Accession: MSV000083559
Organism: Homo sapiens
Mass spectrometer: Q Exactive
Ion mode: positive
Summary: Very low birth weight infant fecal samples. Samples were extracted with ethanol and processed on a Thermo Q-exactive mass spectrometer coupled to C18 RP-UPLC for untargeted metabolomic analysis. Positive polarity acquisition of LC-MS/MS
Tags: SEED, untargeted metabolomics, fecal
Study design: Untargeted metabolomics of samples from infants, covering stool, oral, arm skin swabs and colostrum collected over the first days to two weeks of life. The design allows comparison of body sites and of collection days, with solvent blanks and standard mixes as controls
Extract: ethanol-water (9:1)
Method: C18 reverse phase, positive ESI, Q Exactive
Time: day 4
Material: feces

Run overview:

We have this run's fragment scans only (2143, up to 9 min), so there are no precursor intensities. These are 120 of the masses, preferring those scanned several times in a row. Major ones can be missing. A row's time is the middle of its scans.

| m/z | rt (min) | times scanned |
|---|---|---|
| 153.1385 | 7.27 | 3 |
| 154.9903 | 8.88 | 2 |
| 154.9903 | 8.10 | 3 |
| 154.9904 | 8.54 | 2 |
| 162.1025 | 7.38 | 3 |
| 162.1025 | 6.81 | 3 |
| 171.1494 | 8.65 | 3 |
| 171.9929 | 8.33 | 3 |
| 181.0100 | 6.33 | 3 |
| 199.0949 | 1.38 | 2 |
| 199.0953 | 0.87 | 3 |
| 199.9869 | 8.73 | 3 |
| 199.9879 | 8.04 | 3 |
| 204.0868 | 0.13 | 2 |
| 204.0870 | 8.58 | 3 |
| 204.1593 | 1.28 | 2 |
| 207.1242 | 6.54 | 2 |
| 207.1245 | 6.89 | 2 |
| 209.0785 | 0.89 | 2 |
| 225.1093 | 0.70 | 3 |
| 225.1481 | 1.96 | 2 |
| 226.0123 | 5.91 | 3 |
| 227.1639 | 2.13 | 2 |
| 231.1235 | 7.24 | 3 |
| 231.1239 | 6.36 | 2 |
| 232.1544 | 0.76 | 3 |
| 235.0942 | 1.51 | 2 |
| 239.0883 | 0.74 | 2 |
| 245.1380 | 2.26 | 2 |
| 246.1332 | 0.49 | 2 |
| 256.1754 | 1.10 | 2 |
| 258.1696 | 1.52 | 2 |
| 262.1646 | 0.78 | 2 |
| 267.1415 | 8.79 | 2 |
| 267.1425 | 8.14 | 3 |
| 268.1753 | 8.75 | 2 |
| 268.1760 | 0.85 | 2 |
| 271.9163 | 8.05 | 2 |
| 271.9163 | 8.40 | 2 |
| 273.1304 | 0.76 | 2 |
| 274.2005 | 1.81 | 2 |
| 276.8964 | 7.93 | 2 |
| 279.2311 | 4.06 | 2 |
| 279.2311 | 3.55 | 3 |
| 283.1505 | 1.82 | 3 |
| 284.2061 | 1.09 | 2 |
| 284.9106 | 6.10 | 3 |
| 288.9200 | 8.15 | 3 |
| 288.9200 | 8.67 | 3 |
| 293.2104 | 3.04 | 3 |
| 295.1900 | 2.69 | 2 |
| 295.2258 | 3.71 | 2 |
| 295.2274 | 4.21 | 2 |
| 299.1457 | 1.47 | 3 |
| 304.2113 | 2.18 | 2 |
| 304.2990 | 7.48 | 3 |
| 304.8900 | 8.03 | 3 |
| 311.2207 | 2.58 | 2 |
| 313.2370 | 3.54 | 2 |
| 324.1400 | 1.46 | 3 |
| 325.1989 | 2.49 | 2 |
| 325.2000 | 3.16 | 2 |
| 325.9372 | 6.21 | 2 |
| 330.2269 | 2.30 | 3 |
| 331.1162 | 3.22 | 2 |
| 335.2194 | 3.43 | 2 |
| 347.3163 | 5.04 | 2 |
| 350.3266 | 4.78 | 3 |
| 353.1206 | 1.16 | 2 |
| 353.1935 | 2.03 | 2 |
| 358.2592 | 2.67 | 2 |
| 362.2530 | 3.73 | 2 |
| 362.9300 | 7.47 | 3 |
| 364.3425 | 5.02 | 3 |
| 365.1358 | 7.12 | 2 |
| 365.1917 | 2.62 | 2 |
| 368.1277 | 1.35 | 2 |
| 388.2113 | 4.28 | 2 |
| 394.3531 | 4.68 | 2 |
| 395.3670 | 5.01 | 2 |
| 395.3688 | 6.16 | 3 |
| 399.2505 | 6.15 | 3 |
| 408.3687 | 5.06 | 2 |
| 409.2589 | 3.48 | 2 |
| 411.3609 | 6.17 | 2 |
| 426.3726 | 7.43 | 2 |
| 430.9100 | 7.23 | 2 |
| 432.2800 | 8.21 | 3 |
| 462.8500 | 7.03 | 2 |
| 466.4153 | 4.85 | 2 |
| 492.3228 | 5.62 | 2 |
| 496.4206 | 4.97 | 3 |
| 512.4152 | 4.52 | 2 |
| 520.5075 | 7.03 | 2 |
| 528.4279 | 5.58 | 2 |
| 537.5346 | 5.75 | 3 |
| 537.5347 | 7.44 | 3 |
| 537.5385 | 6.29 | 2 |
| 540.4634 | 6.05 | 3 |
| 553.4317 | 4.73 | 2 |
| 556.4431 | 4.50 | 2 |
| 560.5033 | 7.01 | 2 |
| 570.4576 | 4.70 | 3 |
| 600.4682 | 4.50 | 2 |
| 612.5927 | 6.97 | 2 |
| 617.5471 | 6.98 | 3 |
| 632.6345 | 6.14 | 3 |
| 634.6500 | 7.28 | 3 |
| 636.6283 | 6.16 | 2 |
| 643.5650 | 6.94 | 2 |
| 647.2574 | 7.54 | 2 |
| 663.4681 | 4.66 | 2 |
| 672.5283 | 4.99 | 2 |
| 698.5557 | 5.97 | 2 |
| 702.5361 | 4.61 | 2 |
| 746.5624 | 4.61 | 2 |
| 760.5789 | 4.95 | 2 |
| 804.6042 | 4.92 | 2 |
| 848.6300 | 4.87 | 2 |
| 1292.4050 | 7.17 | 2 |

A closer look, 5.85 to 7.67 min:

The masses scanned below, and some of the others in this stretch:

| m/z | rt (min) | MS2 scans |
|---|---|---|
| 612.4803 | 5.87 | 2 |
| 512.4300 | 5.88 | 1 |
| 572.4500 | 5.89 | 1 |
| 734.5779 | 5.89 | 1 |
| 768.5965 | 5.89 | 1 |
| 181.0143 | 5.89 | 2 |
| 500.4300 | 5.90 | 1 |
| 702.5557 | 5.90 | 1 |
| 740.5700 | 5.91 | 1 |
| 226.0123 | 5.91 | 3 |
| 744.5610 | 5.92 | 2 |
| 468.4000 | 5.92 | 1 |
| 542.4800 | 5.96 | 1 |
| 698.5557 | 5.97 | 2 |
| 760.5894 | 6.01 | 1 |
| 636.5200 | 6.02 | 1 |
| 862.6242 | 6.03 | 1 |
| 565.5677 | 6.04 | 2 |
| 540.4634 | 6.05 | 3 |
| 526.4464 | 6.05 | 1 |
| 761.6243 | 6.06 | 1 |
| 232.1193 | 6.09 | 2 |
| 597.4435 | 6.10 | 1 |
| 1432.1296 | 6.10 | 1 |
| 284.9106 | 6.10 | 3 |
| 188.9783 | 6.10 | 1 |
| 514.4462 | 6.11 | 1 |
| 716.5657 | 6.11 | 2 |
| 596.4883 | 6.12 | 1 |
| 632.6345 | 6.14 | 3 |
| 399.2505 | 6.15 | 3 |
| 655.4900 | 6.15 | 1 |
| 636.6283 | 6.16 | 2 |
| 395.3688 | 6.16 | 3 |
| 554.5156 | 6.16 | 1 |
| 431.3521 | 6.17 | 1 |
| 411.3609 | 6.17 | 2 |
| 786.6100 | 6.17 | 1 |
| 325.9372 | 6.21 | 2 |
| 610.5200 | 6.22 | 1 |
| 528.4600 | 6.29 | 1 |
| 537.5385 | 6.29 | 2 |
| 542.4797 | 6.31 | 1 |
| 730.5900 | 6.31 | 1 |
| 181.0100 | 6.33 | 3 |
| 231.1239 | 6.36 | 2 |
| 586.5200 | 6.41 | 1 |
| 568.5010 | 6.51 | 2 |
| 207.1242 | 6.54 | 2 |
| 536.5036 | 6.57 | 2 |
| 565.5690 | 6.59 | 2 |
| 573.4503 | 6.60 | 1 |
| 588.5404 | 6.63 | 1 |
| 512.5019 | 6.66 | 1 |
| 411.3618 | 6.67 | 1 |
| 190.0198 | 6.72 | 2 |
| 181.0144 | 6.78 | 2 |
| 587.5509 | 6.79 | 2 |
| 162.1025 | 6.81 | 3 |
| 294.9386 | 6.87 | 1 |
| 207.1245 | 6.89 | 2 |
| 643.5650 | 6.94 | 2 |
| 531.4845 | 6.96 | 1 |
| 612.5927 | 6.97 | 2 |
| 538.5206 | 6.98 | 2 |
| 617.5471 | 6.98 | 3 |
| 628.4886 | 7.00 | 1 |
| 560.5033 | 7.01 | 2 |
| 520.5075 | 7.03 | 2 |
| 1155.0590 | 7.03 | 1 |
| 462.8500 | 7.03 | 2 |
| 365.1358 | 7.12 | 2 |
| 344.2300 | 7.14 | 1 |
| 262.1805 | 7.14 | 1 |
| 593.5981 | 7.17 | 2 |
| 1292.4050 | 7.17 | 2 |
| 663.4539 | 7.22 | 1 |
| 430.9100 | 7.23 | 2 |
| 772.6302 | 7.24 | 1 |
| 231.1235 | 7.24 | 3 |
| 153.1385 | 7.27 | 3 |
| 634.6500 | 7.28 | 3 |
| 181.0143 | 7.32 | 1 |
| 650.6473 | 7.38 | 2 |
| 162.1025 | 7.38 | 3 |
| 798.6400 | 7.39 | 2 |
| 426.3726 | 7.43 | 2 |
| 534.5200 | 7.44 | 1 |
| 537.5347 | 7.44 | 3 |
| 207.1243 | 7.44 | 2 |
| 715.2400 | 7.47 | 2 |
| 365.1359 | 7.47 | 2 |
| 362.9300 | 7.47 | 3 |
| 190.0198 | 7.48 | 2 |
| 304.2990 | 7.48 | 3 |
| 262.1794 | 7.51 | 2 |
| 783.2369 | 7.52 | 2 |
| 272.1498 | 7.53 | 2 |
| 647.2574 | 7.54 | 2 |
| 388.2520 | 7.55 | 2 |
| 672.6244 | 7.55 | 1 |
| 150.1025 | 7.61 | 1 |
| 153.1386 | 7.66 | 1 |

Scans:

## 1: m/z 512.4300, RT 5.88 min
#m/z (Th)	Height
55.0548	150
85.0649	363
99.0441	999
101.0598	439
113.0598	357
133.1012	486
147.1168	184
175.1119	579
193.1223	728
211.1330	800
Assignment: Ion C30H58NO5+, likely [M+NH4]+ of C30H54O5; structure open. (p = 0.78)

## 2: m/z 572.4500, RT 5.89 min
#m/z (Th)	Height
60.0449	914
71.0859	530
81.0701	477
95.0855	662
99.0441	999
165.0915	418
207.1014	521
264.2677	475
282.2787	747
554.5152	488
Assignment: Fragments: 282.2787 C18H36NO+, 207.1014 C12H15O3+, 99.0441 C5H7O2+, 95.0855 C7H11+, 81.0701 C6H9+, 71.0859 C5H11+. Tentative composition C32H62NO7+. (p = 0.78)

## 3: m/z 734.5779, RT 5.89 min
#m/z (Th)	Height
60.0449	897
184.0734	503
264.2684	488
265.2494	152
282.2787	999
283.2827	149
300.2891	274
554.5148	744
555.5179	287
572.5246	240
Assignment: Neutral losses: C6H10O5 to 572.5246, C6H12O6 to 554.5148. By mass alone: 60.0449 C2H6NO+. Tentative formulas, best first: C40H80NO10+ 0.67. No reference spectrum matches. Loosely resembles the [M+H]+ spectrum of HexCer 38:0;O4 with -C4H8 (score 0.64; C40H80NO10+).

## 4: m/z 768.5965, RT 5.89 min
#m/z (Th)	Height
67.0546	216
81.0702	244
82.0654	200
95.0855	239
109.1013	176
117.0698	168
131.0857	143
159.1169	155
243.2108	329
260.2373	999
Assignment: A weak lead: HexCer 38:3;O3, C44H81NO9, [M+H]+. (p = 0.87)

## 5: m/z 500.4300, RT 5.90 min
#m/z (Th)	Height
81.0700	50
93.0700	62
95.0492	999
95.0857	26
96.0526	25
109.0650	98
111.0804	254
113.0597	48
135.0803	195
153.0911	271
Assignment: Tentative formulas, best first: C29H58NO5+ 0.85. Under C29H58NO5+: assigned product ions: 153.0911 C9H13O2+, 95.0492 C6H7O+. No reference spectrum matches.

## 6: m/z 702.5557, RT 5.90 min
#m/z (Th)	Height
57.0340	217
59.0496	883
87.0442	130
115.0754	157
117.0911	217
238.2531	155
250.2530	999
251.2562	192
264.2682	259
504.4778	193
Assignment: Ion C39H76NO9+, likely [M+H]+ of C39H75NO9; structure open. (p = 0.98)

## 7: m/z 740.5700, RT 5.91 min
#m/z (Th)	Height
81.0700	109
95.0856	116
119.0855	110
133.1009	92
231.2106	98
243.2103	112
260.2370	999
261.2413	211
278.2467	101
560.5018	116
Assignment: Fragment formulas: 560.5018 C36H66NO3+, 260.2370 C18H30N+, 95.0856 C7H11+. A weak lead: HexCer 36:3;O3, C42H77NO9, [M+H]+. (p = 0.73)

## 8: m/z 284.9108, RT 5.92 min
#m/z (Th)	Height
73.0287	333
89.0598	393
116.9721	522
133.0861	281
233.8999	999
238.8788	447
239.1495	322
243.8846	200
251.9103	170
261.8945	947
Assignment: Reads as inorganic or metal-containing ion. (p = 0.80)

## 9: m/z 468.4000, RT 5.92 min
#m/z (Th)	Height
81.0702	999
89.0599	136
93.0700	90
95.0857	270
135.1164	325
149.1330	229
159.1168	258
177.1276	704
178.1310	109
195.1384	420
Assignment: By mass alone: 159.1168 C12H15+, 149.1330 C11H17+, 135.1164 C10H15+, 95.0857 C7H11+, 81.0702 C6H9+. No confident formula. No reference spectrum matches.

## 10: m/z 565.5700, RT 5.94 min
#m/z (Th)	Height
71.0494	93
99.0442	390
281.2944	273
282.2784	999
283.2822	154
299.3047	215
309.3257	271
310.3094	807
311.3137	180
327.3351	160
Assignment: Fragment formulas: 310.3094 C20H40NO+, 309.3257 C20H41N2+, 299.3047 C18H39N2O+, 282.2784 C18H36NO+, 281.2944 C18H37N2+, 99.0442 C5H7O2+. [M+H]+ of C36H72N2O2; probably N-[2-(hexadecanoylamino)ethyl]octadecanamide, CCCCCCCCCCCCCCCCCC(=O)NCCNC(=O)CCCCCCCCCCCCCCC or a near isomer. (p = 0.72)

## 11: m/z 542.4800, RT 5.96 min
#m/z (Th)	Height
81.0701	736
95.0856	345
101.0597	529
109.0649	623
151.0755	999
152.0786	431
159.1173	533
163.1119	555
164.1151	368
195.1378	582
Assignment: By mass alone: 159.1173 C12H15+, 95.0856 C7H11+, 81.0701 C6H9+. Tentative formulas, best first: C32H64NO5+ 0.17. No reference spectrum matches.

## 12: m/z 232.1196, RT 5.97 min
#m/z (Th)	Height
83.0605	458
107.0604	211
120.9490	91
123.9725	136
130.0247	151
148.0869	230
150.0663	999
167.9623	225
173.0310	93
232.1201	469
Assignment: Ion C11H14N5O+, likely [M+H]+ of C11H13N5O; structure open. (p = 0.84)

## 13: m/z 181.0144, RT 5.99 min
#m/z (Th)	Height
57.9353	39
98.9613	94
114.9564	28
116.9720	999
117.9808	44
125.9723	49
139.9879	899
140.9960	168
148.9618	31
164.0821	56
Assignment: Reads as inorganic or metal-containing ion. (p = 0.80)

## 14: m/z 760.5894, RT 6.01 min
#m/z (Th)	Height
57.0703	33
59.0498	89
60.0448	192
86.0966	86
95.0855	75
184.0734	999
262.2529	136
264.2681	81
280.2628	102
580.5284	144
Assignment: Neutral losses: C6H12O6 to 580.5284. Ion C42H83NO8P+, likely [M+H]+ of C42H82NO8P; structure open. (p = 0.81) Class: Glycerophospholipids. This scan alone may not settle the call.

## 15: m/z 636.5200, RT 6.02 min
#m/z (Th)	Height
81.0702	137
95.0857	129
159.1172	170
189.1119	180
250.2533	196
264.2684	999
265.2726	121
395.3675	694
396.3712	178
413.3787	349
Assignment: Tentative composition C38H70NO6+. (p = 0.81)

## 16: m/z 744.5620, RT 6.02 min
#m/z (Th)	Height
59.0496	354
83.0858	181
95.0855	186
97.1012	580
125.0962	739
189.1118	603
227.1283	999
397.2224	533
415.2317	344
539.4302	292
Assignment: Tentative composition C41H78NO10+.

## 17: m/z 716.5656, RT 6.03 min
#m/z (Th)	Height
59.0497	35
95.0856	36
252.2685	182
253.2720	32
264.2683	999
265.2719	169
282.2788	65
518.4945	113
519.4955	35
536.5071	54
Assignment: Likely the lipid HexCer 34:1;O3 (C40H77NO9, [M+H]+). (p = 0.73)

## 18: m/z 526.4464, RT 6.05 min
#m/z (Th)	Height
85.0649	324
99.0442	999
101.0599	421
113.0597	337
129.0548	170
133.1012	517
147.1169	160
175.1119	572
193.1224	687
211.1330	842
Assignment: Tentative formulas, best first: C31H60NO5+ 0.82. Under C31H60NO5+: fragment formulas: 211.1330 C12H19O3+, 193.1224 C12H17O2+, 175.1119 C12H15O+, 133.1012 C10H13+, 101.0599 C5H9O2+, 99.0442 C5H7O2+. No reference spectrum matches.

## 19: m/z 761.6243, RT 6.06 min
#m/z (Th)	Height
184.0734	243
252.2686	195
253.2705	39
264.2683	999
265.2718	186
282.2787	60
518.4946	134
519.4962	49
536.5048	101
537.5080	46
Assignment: A weak lead: HexCer 36:1;O3, C42H81NO9, [M+NH4]+. (p = 0.53)

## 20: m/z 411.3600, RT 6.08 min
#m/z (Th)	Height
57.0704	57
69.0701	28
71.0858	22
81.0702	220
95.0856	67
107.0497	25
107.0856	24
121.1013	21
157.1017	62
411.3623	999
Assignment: Ion C29H47O+, likely [M+H]+ of C29H46O; structure open. (p = 0.78).
Ranked candidates: Stigmasta-3,5-dien-7-one, CCC(CCC(C)C1CCC2C3C(=O)C=C4C=CCCC4(C)C3CCC12C)C(C)C as [M+H]+ 0.32 | CCC(CCC(C)C1CCC2C3C(=O)C=C4CC(O)CCC4(C)C3CCC12C)C(C)C as [M+H-H2O]+ 0.06 | Stigmasta-4,6-dien-3-one, CCC(CCC(C)C1CCC2C3C=CC4=CC(=O)CCC4(C)C3CCC12C)C(C)C as [M+H]+ 0.04 | something else 0.58

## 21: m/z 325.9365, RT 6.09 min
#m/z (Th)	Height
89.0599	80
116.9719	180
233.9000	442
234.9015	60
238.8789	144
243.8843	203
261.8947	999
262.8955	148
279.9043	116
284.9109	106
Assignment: Reads as inorganic or metal-containing ion. (p = 0.80)

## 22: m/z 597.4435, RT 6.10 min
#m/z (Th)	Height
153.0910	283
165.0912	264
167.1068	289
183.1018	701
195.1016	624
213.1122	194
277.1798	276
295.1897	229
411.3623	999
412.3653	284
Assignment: No confident formula. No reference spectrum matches.

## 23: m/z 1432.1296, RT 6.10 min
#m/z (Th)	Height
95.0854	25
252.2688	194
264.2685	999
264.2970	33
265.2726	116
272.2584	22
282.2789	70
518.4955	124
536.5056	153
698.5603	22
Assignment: Appears at about the same time as scan 17, and the two masses fit one molecule, C40H77NO9, as [M+H]+ there and [2M+H]+ here. The ion is then C80H155N2O18+.

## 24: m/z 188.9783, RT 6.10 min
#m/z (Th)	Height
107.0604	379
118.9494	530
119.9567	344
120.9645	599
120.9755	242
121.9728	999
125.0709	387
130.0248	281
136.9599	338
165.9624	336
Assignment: Reads as inorganic or metal-containing ion. (p = 0.80)

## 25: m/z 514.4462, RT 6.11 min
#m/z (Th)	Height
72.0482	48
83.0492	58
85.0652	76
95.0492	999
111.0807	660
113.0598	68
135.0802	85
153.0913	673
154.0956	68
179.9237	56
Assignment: By mass alone: 111.0807 C7H11O+, 85.0652 C5H9O+. Tentative formulas, best first: C30H60NO5+ 0.81. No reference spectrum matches.

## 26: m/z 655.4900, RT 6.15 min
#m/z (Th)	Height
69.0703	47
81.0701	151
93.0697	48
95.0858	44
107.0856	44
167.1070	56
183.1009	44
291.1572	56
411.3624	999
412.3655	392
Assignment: Tentative composition C39H68NaO6+.

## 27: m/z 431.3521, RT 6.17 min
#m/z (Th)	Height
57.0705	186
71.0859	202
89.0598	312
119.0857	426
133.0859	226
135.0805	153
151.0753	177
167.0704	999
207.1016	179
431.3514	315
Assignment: Ion C28H47O3+, likely [M+H]+ of C28H46O3; structure open. (p = 0.72).
Ranked candidates for C28H46O3 [M+H]+: CC(=CCC1=C(O)C(C)=C(C)C(=O)C1=O)CCCC(C)CCCC(C)CCCC(C)C 0.25 | CC1=C(C)C2=C(CCC(C)(CCCC(C)CCCC(C)CCCC(C)C)O2)C(=O)C1=O 0.19 | 2-hexadecyl-2,7,8-trimethyl-3,4-dihydrochromene-5,6-dione, CCCCCCCCCCCCCCCCC1(C)CCC2=C(O1)C(C)=C(C)C(=O)C2=O 0.03 | something else 0.53

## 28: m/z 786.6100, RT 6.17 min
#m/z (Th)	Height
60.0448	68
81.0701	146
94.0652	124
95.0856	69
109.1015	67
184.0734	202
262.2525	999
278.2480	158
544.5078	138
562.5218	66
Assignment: A weak lead: HexCer 38:2;O4, C44H83NO10, [M+H]+. This scan alone may not settle the call. (p = 0.60)

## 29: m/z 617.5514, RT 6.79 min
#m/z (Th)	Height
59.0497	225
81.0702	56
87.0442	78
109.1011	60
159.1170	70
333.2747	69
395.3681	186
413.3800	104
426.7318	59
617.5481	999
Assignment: Tentative composition C40H73O4+. (p = 0.53)

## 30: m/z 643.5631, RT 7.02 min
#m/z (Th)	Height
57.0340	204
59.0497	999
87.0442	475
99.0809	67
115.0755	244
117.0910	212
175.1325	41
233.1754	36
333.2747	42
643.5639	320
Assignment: By mass alone: 99.0809 C6H11O+, 87.0442 C4H7O2+, 59.0497 C3H7O+, 57.0340 C3H5O+. Tentative formulas, best first: C37H75N2O6+ 0.37; C42H75O4+ 0.21. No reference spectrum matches.

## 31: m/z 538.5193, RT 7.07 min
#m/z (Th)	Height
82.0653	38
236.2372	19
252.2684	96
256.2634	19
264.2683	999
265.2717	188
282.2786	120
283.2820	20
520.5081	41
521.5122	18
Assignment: Fragments: 520.5081 C34H66NO2+, 282.2786 C18H36NO+, 264.2683 C18H34N+, 252.2684 C17H34N+. Level 3: Cer 18:1;O2/16:0 | C34H67NO3 | [M+H]+.

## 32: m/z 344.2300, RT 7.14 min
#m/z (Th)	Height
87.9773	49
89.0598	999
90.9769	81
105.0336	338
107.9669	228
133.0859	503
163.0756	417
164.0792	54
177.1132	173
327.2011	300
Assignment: Likely heptaethylene glycol, OCCOCCOCCOCCOCCOCCOCCO (C14H30O8, [M+NH4]+). (p = 0.87).
Ranked candidates for C14H30O8 [M+NH4]+: heptaethylene glycol, OCCOCCOCCOCCOCCOCCOCCO 0.87 | something else 0.13

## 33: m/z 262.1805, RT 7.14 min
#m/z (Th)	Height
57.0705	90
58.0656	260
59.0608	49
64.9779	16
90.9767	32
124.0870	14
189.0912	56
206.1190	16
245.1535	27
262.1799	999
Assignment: The ion is C16H24NO2+. (p = 1.00)

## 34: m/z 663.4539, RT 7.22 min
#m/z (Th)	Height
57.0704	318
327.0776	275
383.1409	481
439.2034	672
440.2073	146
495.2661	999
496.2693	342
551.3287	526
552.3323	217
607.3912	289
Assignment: Fragments: 607.3912 C38H56O4P+, 551.3287 C34H48O4P+, 495.2661 C30H40O4P+, 439.2034 C26H32O4P+, 383.1409 C22H24O4P+, 327.0776 C18H16O4P+. Neutral formula C42H63O4P ([M+H]+); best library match Tris(2,4-di-tert-butylphenyl)phosphate, SMILES c1c(C(C)(C)C)ccc(OP(=O)(Oc2ccc(C(C)(C)C)cc2C(C)(C)C)Oc2ccc(C(C)(C)C)cc2C(C)(C)C)c1C(C)(C)C.

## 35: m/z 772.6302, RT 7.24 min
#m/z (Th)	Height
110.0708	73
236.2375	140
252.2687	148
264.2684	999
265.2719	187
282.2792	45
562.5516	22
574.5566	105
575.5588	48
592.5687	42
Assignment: Ion C44H86NO9+, likely [M+H]+ of C44H85NO9; structure open. (p = 0.99)

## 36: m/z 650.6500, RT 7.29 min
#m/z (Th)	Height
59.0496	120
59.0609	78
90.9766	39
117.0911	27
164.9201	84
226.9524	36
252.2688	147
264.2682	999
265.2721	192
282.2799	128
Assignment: By mass alone: 59.0609 C2H7N2+, 59.0496 C3H7O+. No confident formula. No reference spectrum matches.

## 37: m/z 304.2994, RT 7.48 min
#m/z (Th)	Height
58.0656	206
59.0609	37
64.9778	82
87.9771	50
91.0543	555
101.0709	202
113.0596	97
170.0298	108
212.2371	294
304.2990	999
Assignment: Benzododecinium, CCCCCCCCCCCC[N+](C)(C)Cc1ccccc1 or a close isomer (C21H38N, [M]+). (p = 0.95)

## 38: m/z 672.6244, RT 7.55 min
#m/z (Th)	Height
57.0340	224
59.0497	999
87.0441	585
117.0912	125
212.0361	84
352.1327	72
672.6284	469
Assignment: A weak lead: Cer 42:1;O2, C42H83NO3, [M+Na]+. Another ion of the same compound would help confirm this. (p = 0.51)

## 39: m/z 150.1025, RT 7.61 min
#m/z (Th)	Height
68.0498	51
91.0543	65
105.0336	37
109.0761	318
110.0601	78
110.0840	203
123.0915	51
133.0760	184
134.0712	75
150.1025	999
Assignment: The ion is C8H12N3+. (p = 1.00)

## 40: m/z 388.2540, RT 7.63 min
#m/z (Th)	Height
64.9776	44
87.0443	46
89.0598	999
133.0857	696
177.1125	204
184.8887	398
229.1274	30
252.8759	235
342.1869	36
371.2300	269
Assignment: Fragment formulas: 371.2300 C16H35O9+, 177.1125 C8H17O4+, 133.0857 C6H13O3+, 89.0598 C4H9O2+, 87.0443 C4H7O2+. Best structure, with high confidence: Octaethylene glycol, OCCOCCOCCOCCOCCOCCOCCOCCO (C16H34O9, [M+NH4]+). (p = 0.91).
Ranked candidates for C16H34O9 [M+NH4]+: Octaethylene glycol, OCCOCCOCCOCCOCCOCCOCCOCCO 0.91 | something else 0.09

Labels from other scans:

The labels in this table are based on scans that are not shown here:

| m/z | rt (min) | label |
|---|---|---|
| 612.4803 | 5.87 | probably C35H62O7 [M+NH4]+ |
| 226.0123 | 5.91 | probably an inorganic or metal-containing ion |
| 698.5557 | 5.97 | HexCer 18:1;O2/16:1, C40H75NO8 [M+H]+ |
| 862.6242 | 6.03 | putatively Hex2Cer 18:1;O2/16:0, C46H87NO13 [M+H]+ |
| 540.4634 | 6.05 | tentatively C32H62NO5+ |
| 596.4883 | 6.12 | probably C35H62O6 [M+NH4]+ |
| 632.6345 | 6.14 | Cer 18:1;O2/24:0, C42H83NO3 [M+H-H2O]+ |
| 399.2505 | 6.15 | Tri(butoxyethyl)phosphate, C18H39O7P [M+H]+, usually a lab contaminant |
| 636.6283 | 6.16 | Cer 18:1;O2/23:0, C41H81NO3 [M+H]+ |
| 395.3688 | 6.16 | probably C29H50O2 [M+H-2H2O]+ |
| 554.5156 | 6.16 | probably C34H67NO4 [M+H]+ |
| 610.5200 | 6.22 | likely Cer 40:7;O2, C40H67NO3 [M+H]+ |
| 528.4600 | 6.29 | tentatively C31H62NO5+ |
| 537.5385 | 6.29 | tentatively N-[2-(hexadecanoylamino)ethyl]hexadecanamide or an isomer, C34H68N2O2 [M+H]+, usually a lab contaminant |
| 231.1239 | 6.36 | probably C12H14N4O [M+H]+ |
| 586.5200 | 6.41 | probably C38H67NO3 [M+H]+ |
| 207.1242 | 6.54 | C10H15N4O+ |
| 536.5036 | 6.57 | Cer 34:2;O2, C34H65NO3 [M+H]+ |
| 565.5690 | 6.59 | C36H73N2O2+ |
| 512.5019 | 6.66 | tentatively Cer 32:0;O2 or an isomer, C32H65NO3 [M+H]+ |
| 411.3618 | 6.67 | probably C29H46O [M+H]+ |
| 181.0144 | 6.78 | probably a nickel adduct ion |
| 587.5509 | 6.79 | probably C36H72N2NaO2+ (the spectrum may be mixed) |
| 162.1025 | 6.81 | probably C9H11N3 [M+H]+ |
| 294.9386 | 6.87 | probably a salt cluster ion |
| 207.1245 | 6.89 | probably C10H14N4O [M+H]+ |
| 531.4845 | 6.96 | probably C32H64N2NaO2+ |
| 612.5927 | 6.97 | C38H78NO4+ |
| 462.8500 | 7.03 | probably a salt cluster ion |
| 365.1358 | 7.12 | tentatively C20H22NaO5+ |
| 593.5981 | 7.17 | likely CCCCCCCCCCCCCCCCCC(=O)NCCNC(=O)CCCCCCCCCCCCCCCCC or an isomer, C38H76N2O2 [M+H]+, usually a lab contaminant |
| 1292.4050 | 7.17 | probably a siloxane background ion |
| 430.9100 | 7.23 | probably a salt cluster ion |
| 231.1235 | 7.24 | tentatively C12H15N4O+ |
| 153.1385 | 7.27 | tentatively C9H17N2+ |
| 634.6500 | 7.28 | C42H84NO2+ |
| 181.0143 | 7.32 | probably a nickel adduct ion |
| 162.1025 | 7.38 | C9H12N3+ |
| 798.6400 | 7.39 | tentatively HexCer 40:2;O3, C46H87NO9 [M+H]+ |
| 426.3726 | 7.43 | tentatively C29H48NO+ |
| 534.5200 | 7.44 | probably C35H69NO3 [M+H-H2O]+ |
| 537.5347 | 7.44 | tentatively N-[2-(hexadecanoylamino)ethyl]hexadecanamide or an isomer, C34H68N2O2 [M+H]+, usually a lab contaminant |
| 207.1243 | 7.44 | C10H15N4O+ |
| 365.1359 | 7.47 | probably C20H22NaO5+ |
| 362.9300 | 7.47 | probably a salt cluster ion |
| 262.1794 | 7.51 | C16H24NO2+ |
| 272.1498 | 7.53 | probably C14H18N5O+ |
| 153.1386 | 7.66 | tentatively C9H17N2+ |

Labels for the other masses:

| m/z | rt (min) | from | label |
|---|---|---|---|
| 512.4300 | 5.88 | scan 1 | probably C30H54O5 [M+NH4]+ |
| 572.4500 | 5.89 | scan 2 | tentatively C32H62NO7+ |
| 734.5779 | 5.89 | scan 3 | not assigned |
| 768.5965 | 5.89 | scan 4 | tentatively HexCer 38:3;O3, C44H81NO9 [M+H]+ |
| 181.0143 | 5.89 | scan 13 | probably an inorganic or metal-containing ion |
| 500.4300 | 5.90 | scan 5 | not assigned |
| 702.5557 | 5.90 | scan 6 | probably C39H75NO9 [M+H]+ |
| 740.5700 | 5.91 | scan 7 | tentatively HexCer 36:3;O3, C42H77NO9 [M+H]+ |
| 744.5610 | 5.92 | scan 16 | tentatively C41H78NO10+ |
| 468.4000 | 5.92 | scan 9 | not assigned |
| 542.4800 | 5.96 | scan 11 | not assigned |
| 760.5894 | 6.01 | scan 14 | probably C42H82NO8P [M+H]+ |
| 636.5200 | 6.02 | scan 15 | tentatively C38H70NO6+ |
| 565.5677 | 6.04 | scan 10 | likely N-[2-(hexadecanoylamino)ethyl]octadecanamide or an isomer, C36H72N2O2 [M+H]+, usually a lab contaminant |
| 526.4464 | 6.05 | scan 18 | not assigned |
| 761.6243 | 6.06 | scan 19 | tentatively HexCer 36:1;O3, C42H81NO9 [M+NH4]+ |
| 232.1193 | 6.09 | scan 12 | probably C11H13N5O [M+H]+ |
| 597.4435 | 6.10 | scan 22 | not assigned |
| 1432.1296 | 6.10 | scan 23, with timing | probably [2M+H]+ of the molecule that gives 716.5657 (likely HexCer 34:1;O3) |
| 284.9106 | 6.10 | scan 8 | probably an inorganic or metal-containing ion |
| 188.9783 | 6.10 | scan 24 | probably an inorganic or metal-containing ion |
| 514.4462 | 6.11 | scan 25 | not assigned |
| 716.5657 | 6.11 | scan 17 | likely HexCer 34:1;O3, C40H77NO9 [M+H]+ |
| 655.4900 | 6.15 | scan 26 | tentatively C39H68NaO6+ |
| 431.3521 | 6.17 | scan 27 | probably C28H46O3 [M+H]+ |
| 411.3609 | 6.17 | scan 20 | probably C29H46O [M+H]+ |
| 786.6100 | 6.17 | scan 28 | tentatively HexCer 38:2;O4, C44H83NO10 [M+H]+ |
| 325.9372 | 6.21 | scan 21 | probably an inorganic or metal-containing ion |
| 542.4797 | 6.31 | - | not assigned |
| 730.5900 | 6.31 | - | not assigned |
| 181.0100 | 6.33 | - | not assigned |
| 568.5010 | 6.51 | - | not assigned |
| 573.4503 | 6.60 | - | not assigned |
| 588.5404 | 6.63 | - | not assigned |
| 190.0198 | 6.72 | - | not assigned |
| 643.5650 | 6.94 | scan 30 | not assigned |
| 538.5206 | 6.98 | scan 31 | Cer 18:1;O2/16:0, C34H67NO3 [M+H]+ |
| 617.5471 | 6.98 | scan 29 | tentatively C40H73O4+ |
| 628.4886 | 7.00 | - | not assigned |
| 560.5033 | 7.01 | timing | probably [M+Na]+ of the molecule that gives 538.5206 (Cer 18:1;O2/16:0) |
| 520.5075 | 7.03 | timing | probably [M+H-H2O]+ of the molecule that gives 538.5206 (Cer 18:1;O2/16:0) |
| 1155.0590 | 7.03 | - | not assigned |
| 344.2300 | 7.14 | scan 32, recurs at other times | likely heptaethylene glycol, C14H30O8 [M+NH4]+, usually a lab contaminant (perhaps background, or a peak's tail) |
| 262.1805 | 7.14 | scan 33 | C16H24NO2+ |
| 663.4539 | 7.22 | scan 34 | putatively Tris(2,4-di-tert-butylphenyl)phosphate, C42H63O4P [M+H]+, usually a lab contaminant |
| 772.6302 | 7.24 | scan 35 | probably C44H85NO9 [M+H]+ |
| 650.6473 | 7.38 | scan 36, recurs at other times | not assigned (perhaps background, or a peak's tail) |
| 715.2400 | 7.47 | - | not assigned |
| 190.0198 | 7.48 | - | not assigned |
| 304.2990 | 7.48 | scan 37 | Benzododecinium or an isomer, C21H38N [M]+, usually a lab contaminant |
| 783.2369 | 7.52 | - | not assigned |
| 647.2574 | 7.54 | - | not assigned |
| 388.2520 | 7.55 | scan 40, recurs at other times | Octaethylene glycol, C16H34O9 [M+NH4]+, usually a lab contaminant (perhaps background, or a peak's tail) |
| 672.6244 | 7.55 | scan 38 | tentatively Cer 42:1;O2, C42H83NO3 [M+Na]+ |
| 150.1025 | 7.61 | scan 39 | C8H12N3+ |

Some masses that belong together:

- At 6.11 min, 2 masses probably come from one molecule, likely HexCer 34:1;O3 (C40H77NO9): 716.5657 [M+H]+ and 1432.1296 [2M+H]+.
- At 6.98 min, 3 masses probably come from one molecule, Cer 18:1;O2/16:0 (C34H67NO3): 538.5206 [M+H]+, 560.5033 [M+Na]+ and 520.5075 [M+H-H2O]+.